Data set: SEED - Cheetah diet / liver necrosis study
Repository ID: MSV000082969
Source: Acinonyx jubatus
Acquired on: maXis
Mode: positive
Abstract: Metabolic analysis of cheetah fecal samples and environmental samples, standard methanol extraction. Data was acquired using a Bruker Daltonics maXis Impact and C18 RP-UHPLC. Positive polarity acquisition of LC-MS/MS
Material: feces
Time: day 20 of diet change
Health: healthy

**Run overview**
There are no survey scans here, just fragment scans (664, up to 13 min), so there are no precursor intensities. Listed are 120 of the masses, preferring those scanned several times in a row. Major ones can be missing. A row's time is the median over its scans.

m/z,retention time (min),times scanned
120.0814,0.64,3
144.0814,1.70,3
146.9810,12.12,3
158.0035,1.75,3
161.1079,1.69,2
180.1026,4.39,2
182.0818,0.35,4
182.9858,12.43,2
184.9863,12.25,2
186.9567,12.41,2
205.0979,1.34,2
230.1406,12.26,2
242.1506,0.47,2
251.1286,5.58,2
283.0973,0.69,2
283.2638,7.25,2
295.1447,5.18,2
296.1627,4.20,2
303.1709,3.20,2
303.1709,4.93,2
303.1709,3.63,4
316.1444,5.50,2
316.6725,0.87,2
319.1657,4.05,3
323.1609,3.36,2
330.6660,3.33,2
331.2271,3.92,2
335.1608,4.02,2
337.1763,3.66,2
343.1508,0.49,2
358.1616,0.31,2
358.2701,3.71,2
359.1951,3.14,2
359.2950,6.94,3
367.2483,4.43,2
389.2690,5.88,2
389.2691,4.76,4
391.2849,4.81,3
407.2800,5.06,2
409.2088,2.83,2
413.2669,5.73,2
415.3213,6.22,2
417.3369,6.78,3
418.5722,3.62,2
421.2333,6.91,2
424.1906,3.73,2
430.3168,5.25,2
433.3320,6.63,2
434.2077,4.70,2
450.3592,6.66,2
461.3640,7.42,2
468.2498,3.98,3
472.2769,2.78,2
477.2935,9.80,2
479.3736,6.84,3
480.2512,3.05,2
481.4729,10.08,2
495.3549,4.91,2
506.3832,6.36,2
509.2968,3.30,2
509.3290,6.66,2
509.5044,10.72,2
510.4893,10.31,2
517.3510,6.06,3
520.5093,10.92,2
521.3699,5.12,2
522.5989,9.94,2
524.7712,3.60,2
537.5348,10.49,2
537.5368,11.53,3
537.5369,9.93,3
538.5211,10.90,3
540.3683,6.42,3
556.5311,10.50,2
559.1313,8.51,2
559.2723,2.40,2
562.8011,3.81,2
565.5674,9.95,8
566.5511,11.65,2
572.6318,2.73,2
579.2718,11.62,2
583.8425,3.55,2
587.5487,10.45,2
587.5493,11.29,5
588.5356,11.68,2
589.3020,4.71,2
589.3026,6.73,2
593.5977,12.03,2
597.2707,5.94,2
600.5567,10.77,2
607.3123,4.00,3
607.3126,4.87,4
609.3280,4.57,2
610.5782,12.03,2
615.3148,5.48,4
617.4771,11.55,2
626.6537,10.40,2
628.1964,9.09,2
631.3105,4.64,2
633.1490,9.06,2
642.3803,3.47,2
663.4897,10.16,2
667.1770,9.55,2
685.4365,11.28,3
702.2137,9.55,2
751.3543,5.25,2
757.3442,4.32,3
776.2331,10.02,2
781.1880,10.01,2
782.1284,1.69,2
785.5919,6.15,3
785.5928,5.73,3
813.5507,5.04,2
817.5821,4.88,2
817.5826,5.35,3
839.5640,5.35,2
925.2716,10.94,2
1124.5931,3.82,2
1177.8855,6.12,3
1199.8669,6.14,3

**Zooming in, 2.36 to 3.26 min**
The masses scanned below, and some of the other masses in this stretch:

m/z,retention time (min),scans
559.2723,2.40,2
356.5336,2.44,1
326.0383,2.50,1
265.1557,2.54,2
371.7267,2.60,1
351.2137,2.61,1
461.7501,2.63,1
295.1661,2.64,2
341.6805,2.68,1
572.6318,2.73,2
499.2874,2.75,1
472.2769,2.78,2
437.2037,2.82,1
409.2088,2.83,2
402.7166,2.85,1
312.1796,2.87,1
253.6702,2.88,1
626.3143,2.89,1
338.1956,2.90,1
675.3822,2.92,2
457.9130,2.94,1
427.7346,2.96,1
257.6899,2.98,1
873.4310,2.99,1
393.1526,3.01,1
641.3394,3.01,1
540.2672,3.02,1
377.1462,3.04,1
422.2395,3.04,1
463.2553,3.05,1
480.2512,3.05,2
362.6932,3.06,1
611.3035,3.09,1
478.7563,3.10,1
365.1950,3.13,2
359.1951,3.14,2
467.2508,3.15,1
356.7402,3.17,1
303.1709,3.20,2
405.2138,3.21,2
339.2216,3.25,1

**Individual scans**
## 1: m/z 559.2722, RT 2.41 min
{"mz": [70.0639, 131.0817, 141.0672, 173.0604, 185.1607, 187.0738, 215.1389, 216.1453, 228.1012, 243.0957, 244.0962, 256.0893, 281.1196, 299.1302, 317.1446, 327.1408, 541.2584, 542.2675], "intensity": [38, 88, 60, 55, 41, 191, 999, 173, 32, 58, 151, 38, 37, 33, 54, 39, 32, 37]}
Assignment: Ion C23H39N6O10+, likely [M+H]+ of C23H38N6O10; structure open. (p = 0.90).
Peaks: 215.1389 C10H19N2O3+ | 187.0738 C8H7N6+ | 173.0604 C11H9O2+ | 141.0672 C6H9N2O2+ | 131.0817 C5H11N2O2+

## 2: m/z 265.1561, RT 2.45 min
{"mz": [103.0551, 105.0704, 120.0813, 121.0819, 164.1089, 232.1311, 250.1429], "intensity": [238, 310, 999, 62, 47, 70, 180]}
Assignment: Ion C14H21N2O3+, likely [M+H]+ of C14H20N2O3; structure open. (p = 0.96).
Structure candidates for C14H20N2O3 [M+H]+, most likely first: Phenylalanylvaline, CC(C)C(NC(=O)C(N)Cc1ccccc1)C(=O)O (0.06) | CC(C)C(NC(=O)CNCc1ccccc1)C(=O)O (0.04) | not listed (0.90)
Peaks: 120.0813 C8H10N+ | 105.0704 C8H9+ | 103.0551 C8H7+

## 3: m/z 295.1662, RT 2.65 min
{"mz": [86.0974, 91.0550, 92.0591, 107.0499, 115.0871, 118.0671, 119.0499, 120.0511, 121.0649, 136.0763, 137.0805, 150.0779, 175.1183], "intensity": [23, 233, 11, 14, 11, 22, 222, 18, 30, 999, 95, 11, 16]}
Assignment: [M+H]+ of C15H22N2O4: H-Tyr-Leu-OH, CC(C)CC(NC(=O)C(N)Cc1ccc(O)cc1)C(=O)O, or an isomer much like it. (p = 0.95). Class: Carboxylic acids and derivatives.
Structure candidates for C15H22N2O4 [M+H]+, most likely first: H-Tyr-Leu-OH, CC(C)CC(NC(=O)C(N)Cc1ccc(O)cc1)C(=O)O (0.41) | H-Tyr-Ile-OH, CCC(C)C(NC(=O)C(N)Cc1ccc(O)cc1)C(=O)O (0.09) | not listed (0.50)
Peaks: 136.0763 C8H10NO+ | 119.0499 C8H7O+ | 91.0550 C7H7+

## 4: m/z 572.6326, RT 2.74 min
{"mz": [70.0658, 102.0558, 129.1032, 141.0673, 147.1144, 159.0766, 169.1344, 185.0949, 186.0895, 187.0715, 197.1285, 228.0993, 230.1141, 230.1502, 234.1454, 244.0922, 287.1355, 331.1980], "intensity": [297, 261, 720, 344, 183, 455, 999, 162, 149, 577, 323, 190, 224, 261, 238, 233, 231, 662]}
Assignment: Fragments with one fitting formula: 159.0766 C6H11N2O3+, 129.1032 C6H13N2O+, 102.0558 C4H8NO2+, 70.0658 C4H8N+. Often a marker: 70.0658 (proline immonium); isomers are possible. No formula scored well. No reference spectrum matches.

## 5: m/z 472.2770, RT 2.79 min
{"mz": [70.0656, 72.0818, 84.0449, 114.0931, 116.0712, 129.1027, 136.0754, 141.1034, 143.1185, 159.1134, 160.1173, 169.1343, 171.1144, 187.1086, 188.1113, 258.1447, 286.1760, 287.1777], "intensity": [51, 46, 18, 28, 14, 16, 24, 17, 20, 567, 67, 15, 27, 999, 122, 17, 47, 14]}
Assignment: Best ion formula, uncertain: C21H38N5O7+. (p = 0.53).
Peaks: 286.1760 C13H24N3O4+ | 187.1086 C8H15N2O3+ | 159.1134 C7H15N2O2+ | 72.0818 C4H10N+ | 70.0656 C4H8N+

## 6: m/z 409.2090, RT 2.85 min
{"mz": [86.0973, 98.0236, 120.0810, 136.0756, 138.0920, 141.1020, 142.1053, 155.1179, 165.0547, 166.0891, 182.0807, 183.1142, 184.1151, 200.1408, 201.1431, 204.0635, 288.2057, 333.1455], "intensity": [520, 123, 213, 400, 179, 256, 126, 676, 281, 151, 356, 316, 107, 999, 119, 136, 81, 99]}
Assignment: Tentatively Asn-Leu-Tyr, CC(C)CC(NC(=O)C(N)CC(N)=O)C(=O)NC(Cc1ccc(O)cc1)C(=O)O or a related isomer (C19H28N4O6, [M+H]+). (p = 0.52).
Structure candidates for C19H28N4O6 [M+H]+, most likely first: Asn-Leu-Tyr, CC(C)CC(NC(=O)C(N)CC(N)=O)C(=O)NC(Cc1ccc(O)cc1)C(=O)O (0.42) | Asn-Ile-Tyr, CCC(C)C(NC(=O)C(N)CC(N)=O)C(=O)NC(Cc1ccc(O)cc1)C(=O)O (0.10) | not listed (0.48)
Peaks: 333.1455 C17H21N2O5+ (C2H8N2O lost) | 200.1408 C9H18N3O2+ | 183.1142 C9H15N2O2+ | 165.0547 C9H9O3+ | 155.1179 C8H15N2O+ | 141.1020 C7H13N2O+ | 138.0920 C8H12NO+ | 136.0756 C8H10NO+ | 120.0810 C8H10N+ | 98.0236 C4H4NO2+ | 86.0973 C5H12N+

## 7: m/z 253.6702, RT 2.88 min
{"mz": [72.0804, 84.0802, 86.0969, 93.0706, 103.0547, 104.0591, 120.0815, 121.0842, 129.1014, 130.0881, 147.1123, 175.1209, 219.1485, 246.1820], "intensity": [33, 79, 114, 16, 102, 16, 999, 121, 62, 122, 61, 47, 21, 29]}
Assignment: No formula scored well. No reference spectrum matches.

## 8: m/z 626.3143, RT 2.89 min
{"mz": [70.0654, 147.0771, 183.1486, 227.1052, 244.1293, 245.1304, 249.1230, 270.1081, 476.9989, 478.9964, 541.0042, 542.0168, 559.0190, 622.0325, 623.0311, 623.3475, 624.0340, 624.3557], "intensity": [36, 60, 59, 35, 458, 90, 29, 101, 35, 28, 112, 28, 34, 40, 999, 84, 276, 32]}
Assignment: Best ion formula, uncertain: C27H44N7O10+. Some main peaks are unassigned, so the spectrum may be mixed.

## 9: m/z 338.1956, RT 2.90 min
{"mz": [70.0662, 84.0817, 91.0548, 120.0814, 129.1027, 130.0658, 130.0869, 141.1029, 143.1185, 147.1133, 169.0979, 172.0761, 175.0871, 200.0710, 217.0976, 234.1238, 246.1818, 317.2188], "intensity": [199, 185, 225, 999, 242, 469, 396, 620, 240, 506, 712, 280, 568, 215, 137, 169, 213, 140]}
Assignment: Fragments with one fitting formula: 147.1133 C6H15N2O2+, 130.0658 C9H8N+, 120.0814 C8H10N+, 91.0548 C7H7+, 84.0817 C5H10N+, 70.0662 C4H8N+. Often a marker: 130.0658 (indole methylene), 120.0814 (phenylalanine immonium), 91.0548 (benzyl or tropylium); isomers are possible. No formula scored well. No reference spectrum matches.

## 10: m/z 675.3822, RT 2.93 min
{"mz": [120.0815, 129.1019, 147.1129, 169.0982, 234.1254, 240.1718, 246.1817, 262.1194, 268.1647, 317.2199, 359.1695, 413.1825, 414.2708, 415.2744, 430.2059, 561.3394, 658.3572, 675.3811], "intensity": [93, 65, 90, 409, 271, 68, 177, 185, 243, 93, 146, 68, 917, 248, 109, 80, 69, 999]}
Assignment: Ion C32H51N8O8+, likely [M+H]+ of C32H50N8O8; structure open. (p = 0.97).
Structure candidates for C32H50N8O8 [M+H]+, most likely first: CC(NC(=O)C1CCCN1C(=O)C(Cc1ccccc1)NC(=O)C(N)CC(N)=O)C(=O)NC(C(=O)NC(CCCCN)C(=O)O)C(C)C (in silico) (0.22) | not listed (0.78)
Peaks: 675.3811 C32H51N8O8+ precursor | 658.3572 C32H48N7O8+ (NH3 lost) | 430.2059 C16H28N7O7+ | 413.1825 C21H25N4O5+ | 262.1194 C13H16N3O3+ | 246.1817 C11H24N3O3+ | 240.1718 C12H22N3O2+ | 234.1254 C12H16N3O2+ | 169.0982 C8H13N2O2+ | 147.1129 C6H15N2O2+ | 129.1019 C6H13N2O+ | 120.0815 C8H10N+

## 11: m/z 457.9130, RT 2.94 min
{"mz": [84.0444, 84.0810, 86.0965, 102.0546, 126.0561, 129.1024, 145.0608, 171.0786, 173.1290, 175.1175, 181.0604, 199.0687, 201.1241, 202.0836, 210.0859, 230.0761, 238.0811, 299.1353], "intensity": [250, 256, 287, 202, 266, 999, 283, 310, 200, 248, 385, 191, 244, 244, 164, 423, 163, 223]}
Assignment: Fragments with one fitting formula: 145.0608 C5H9N2O3+, 126.0561 C6H8NO2+, 102.0546 C4H8NO2+, 86.0965 C5H12N+, 84.0810 C5H10N+, 84.0444 C4H6NO+. Often a marker: 86.0965 (leucine or isoleucine immonium), 84.0810 (lysine or pipecolate immonium), 84.0444 (glutamate or glutamine fragment); isomers are possible. No formula scored well. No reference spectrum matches.

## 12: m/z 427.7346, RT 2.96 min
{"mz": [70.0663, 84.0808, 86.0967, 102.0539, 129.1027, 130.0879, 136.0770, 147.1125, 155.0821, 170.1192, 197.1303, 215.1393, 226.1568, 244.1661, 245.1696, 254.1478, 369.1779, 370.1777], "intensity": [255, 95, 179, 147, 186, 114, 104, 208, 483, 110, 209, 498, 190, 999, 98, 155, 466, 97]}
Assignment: Fragments with one fitting formula: 170.1192 C9H16NO2+, 147.1125 C6H15N2O2+, 136.0770 C8H10NO+, 86.0967 C5H12N+, 84.0808 C5H10N+, 70.0663 C4H8N+. Often a marker: 86.0967 (leucine or isoleucine immonium), 70.0663 (proline immonium); isomers are possible. No formula scored well. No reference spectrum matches.

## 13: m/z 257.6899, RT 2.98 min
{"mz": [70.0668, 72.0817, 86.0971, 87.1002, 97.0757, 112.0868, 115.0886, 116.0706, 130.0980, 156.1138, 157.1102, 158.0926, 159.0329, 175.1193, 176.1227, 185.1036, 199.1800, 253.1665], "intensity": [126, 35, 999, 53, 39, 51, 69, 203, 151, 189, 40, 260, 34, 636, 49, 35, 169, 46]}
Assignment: No formula scored well. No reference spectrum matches.

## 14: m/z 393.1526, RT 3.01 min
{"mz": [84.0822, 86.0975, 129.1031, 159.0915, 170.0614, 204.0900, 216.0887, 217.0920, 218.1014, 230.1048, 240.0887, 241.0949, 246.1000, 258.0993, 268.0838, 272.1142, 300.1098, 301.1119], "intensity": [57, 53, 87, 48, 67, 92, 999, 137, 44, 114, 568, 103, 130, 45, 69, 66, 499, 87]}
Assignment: Tentatively COC(=O)NC(C(=O)OC)C(O)Cc1c(C)nc2n(C)c3nc[nH]c3c(=O)n12 (C16H20N6O6, [M+H]+). (p = 0.64).
Structure candidates for C16H20N6O6 [M+H]+, most likely first: COC(=O)NC(C(=O)OC)C(O)Cc1c(C)nc2n(C)c3nc[nH]c3c(=O)n12 (0.64) | COC(=O)NC(CC(O)c1c(C)nc2n(C)c3nc[nH]c3c(=O)n12)C(=O)OC (in silico) (0.03) | not listed (0.33)
Peaks: 300.1098 C14H14N5O3+ (C2H7NO3 lost) | 246.1000 C11H12N5O2+ | 230.1048 C11H12N5O+ | 170.0614 C11H8NO+ | 159.0915 C10H11N2+ | 129.1031 C6H13N2O+ | 86.0975 C5H12N+

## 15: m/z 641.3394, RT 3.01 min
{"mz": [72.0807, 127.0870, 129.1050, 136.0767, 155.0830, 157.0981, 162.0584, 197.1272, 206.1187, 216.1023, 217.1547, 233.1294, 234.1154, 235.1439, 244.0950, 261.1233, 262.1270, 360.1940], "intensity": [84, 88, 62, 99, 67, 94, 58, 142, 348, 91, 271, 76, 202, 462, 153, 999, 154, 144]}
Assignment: Fragments with one fitting formula: 136.0767 C8H10NO+, 72.0807 C4H10N+. No formula scored well. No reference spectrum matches.

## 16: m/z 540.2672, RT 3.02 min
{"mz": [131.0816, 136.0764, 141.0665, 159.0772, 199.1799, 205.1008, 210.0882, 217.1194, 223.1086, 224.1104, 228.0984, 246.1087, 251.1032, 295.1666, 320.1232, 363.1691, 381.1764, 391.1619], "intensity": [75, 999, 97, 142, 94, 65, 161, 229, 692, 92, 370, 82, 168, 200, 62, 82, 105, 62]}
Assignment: Tentatively CCC(C)C(NC(=O)C(C)NC(=O)C(Cc1ccc(O)cc1)NC(=O)C(N)CO)C(=O)NC(CO)C(=O)O or a related isomer (C24H37N5O9, [M+H]+). (p = 0.51).
Peaks: 391.1619 C18H23N4O6+ | 381.1764 C17H25N4O6+ | 295.1666 C15H23N2O4+ | 251.1032 C12H15N2O4+ | 246.1087 C9H16N3O5+ | 228.0984 C9H14N3O4+ | 223.1086 C11H15N2O3+ | 217.1194 C9H17N2O4+ | 210.0882 C9H12N3O3+ | 205.1008 C16H13+ | 159.0772 C6H11N2O3+ | 141.0665 C6H9N2O2+ | 136.0764 C8H10NO+ | 131.0816 C5H11N2O2+

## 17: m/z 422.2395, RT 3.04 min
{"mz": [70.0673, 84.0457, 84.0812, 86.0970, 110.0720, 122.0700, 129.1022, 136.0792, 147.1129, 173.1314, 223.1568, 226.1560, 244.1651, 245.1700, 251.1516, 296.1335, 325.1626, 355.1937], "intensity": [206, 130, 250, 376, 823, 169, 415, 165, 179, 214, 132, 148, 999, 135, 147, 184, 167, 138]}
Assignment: Best ion formula, uncertain: C20H32N5O5+. This ion alone may not settle the call. (p = 0.76).
Peaks: 325.1626 C15H23N3O5+• | 251.1516 C12H19N4O2+ | 244.1651 C11H22N3O3+ | 226.1560 C11H20N3O2+ | 223.1568 C11H19N4O+ | 147.1129 C6H15N2O2+ | 129.1022 C6H13N2O+ | 110.0720 C5H8N3+ | 86.0970 C5H12N+ | 84.0812 C5H10N+ | 84.0457 C4H6NO+

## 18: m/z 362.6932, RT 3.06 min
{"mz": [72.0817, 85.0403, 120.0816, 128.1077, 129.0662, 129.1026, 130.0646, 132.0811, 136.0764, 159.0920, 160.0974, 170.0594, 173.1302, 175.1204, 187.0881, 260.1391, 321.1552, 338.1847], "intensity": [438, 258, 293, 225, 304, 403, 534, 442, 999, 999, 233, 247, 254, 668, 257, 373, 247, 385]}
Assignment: Fragments with one fitting formula: 159.0920 C10H11N2+, 132.0811 C9H10N+, 129.0662 C5H9N2O2+, 128.1077 C7H14NO+, 120.0816 C8H10N+, 85.0403 C3H5N2O+, 72.0817 C4H10N+. Often a marker: 159.0920 (tryptophan immonium), 120.0816 (phenylalanine immonium); isomers are possible. No formula scored well. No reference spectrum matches.

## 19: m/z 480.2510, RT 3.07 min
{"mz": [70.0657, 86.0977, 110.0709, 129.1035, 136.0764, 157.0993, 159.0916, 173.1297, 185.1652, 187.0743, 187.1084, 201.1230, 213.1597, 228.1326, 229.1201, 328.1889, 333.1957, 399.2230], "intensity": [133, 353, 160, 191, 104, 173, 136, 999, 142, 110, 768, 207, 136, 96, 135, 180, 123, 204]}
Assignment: Fragments with one fitting formula: 159.0916 C10H11N2+, 136.0764 C8H10NO+, 129.1035 C6H13N2O+, 110.0709 C5H8N3+, 86.0977 C5H12N+, 70.0657 C4H8N+. Often a marker: 110.0709 (histidine immonium), 86.0977 (leucine or isoleucine immonium); isomers are possible. No formula scored well. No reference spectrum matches.

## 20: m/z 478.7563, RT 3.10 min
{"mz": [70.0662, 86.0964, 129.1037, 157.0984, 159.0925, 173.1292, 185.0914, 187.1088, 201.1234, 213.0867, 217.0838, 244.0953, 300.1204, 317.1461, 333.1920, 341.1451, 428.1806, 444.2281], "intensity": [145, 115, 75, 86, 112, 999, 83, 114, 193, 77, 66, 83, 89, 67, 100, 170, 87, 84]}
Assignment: Fragments with one fitting formula: 159.0925 C10H11N2+, 129.1037 C6H13N2O+, 86.0964 C5H12N+, 70.0662 C4H8N+. No formula scored well. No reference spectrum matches.

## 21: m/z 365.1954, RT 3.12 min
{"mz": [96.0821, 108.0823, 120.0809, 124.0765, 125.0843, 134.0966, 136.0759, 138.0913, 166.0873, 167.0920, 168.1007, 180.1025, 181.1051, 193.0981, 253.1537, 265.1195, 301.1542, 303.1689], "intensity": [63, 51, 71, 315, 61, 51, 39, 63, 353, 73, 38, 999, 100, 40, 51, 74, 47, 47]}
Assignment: Fragments with one fitting formula: 134.0966 C9H12N+, 124.0765 C7H10NO+, 120.0809 C8H10N+, 96.0821 C6H10N+. No formula scored well. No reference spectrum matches.

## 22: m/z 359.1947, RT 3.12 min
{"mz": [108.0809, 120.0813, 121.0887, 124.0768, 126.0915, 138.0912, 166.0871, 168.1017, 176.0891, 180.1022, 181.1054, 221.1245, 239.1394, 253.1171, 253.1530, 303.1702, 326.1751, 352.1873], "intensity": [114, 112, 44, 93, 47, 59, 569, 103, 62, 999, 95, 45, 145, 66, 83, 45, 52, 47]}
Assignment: Possibly a dimer of the ion at 180.1022. Fragments with one fitting formula: 124.0768 C7H10NO+, 120.0813 C8H10N+, 108.0809 C7H10N+. No formula scored well. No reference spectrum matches.

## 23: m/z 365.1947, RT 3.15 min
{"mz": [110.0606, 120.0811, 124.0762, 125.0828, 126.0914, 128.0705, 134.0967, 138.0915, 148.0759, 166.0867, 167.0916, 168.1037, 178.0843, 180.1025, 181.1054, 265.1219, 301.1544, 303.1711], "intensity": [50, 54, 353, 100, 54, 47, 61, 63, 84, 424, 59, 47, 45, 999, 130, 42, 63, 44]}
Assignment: Best ion formula, uncertain: C15H29N2O8+. This spectrum alone may not be enough to confirm it. (p = 0.58).
Peaks: 180.1025 C10H14NO2+ | 166.0867 C9H12NO2+ | 148.0759 C9H10NO+ | 138.0915 C8H12NO+ | 134.0967 C9H12N+ | 128.0705 C6H10NO2+ | 126.0914 C7H12NO+ | 124.0762 C7H10NO+ | 120.0811 C8H10N+ | 110.0606 C6H8NO+

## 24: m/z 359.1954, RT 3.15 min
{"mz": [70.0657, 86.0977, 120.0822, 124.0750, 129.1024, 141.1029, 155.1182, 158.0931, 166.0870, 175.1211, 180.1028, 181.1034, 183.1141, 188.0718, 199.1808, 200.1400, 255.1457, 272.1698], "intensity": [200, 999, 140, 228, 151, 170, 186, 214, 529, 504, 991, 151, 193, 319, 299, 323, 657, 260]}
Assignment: Best ion formula, uncertain: C18H28N2NaO4+. This spectrum alone may not be enough to confirm it. (p = 0.61).
Peaks: 199.1808 C11H23N2O+ | 188.0718 C11H10NO2+ | 180.1028 C10H14NO2+ | 175.1211 C9H16N2Na+ | 166.0870 C9H12NO2+ | 155.1182 C8H15N2O+ | 141.1029 C7H13N2O+ | 129.1024 C6H13N2O+ | 120.0822 C8H10N+ | 86.0977 C5H12N+ | 70.0657 C4H8N+

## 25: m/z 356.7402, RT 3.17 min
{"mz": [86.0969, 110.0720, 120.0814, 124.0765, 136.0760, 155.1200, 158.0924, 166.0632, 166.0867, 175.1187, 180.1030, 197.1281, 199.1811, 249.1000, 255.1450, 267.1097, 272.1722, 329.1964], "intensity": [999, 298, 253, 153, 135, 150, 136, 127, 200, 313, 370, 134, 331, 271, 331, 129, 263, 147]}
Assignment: Fragments with one fitting formula: 124.0765 C7H10NO+, 120.0814 C8H10N+, 86.0969 C5H12N+. Often a marker: 120.0814 (phenylalanine immonium), 86.0969 (leucine or isoleucine immonium); isomers are possible. No formula scored well. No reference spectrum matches.

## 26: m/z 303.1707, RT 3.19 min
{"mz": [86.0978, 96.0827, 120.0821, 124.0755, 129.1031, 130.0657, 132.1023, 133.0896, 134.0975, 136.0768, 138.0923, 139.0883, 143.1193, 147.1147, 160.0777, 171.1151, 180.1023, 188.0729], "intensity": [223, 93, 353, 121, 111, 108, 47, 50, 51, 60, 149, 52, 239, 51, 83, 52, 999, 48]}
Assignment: Best ion formula, uncertain: C17H23N2O3+. This spectrum alone may not be enough to confirm it. (p = 0.60).
Structure candidates for C17H22N2O3 [M+H]+, most likely first: CCC1=C(C)C(=O)NC1=Cc1[nH]c(C)c(CCC(=O)O)c1C (0.11) | not listed (0.89)
Peaks: 180.1023 C10H14NO2+ | 143.1193 C7H15N2O+ | 138.0923 C8H12NO+ | 136.0768 C8H10NO+ | 134.0975 C9H12N+ | 132.1023 C6H14NO2+ | 130.0657 C9H8N+ | 129.1031 C6H13N2O+ | 124.0755 C7H10NO+ | 120.0821 C8H10N+

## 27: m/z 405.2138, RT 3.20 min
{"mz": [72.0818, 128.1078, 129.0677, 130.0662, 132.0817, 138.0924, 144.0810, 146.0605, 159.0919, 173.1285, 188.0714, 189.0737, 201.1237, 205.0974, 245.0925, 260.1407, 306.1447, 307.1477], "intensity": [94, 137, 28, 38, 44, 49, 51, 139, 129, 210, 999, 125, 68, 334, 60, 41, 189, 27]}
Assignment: [M+H]+ of C20H28N4O5; probably CC(C)C(N)C(=O)NC(C(=O)NC(Cc1c[nH]c2ccccc12)C(=O)O)C(C)O or a near isomer. (p = 0.73).
Peaks: 306.1447 C15H20N3O4+ (C5H9NO lost) | 260.1407 C14H18N3O2+ | 245.0925 C13H13N2O3+ | 205.0974 C11H13N2O2+ | 201.1237 C9H17N2O3+ | 188.0714 C11H10NO2+ | 173.1285 C8H17N2O2+ | 159.0919 C10H11N2+ | 146.0605 C9H8NO+ | 144.0810 C10H10N+ | 138.0924 C8H12NO+ | 132.0817 C9H10N+ | 128.1078 C7H14NO+ | 72.0818 C4H10N+

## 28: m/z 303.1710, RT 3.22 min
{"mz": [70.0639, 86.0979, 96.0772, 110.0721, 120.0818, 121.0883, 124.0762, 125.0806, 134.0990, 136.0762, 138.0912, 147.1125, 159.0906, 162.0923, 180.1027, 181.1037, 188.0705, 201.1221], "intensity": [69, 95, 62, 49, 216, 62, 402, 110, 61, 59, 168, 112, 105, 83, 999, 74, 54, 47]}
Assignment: Best ion formula, uncertain: C17H23N2O3+. (p = 0.53).
Peaks: 188.0705 C11H10NO2+ | 180.1027 C10H14NO2+ | 162.0923 C10H12NO+ | 147.1125 C6H15N2O2+ | 138.0912 C8H12NO+ | 136.0762 C8H10NO+ | 124.0762 C7H10NO+ | 120.0818 C8H10N+

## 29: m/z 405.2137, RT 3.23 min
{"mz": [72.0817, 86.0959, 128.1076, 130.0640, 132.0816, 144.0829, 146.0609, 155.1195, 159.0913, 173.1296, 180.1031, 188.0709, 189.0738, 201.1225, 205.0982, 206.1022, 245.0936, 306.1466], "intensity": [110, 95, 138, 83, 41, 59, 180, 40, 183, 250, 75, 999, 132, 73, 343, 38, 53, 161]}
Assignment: [M+H]+ of C20H28N4O5; probably CC(C)C(N)C(=O)NC(C(=O)NC(Cc1c[nH]c2ccccc12)C(=O)O)C(C)O or a near isomer. (p = 0.73).
Peaks: 306.1466 C15H20N3O4+ (C5H9NO lost) | 245.0936 C13H13N2O3+ | 205.0982 C11H13N2O2+ | 188.0709 C11H10NO2+ | 180.1031 C10H14NO2+ | 173.1296 C8H17N2O2+ | 159.0913 C10H11N2+ | 146.0609 C9H8NO+ | 132.0816 C9H10N+ | 128.1076 C7H14NO+ | 86.0959 C5H12N+ | 72.0817 C4H10N+

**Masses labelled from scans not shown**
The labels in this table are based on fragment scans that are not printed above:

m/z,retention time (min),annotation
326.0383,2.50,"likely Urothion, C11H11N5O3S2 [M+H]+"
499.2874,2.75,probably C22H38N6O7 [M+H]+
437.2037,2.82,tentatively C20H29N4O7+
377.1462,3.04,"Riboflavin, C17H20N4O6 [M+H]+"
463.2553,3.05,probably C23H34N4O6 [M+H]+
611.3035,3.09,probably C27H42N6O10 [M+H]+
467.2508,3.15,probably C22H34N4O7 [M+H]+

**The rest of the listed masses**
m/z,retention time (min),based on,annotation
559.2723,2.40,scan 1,probably C23H38N6O10 [M+H]+
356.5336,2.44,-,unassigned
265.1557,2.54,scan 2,probably C14H20N2O3 [M+H]+
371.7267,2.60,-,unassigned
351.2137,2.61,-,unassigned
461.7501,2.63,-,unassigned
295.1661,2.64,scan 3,"H-Tyr-Leu-OH or an isomer, C15H22N2O4 [M+H]+"
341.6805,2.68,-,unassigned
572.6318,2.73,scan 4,unassigned
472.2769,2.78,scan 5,tentatively C21H38N5O7+
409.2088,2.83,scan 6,"tentatively Asn-Leu-Tyr or an isomer, C19H28N4O6 [M+H]+"
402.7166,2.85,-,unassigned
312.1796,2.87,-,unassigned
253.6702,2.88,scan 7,unassigned
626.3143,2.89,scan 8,tentatively C27H44N7O10+ (the spectrum may be mixed)
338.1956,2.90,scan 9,unassigned
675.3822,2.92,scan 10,probably C32H50N8O8 [M+H]+
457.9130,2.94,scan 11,unassigned
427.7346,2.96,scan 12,unassigned
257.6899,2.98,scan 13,unassigned
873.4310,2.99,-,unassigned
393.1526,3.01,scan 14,"tentatively COC(=O)NC(C(=O)OC)C(O)Cc1c(C)nc2n(C)c3nc[nH]c3c(=O)n12, C16H20N6O6 [M+H]+"
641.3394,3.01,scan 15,unassigned
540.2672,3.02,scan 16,"tentatively CCC(C)C(NC(=O)C(C)NC(=O)C(Cc1ccc(O)cc1)NC(=O)C(N)CO)C(=O)NC(CO)C(=O)O or an isomer, C24H37N5O9 [M+H]+"
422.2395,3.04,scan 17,tentatively C20H32N5O5+
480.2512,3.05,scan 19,unassigned
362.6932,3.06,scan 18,unassigned
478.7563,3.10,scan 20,unassigned
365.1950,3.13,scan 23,tentatively C15H29N2O8+
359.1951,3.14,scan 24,tentatively C18H28N2NaO4+
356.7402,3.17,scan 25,unassigned
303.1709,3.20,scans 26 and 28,tentatively C17H23N2O3+
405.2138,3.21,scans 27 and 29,"likely CC(C)C(N)C(=O)NC(C(=O)NC(Cc1c[nH]c2ccccc12)C(=O)O)C(C)O or an isomer, C20H28N4O5 [M+H]+"
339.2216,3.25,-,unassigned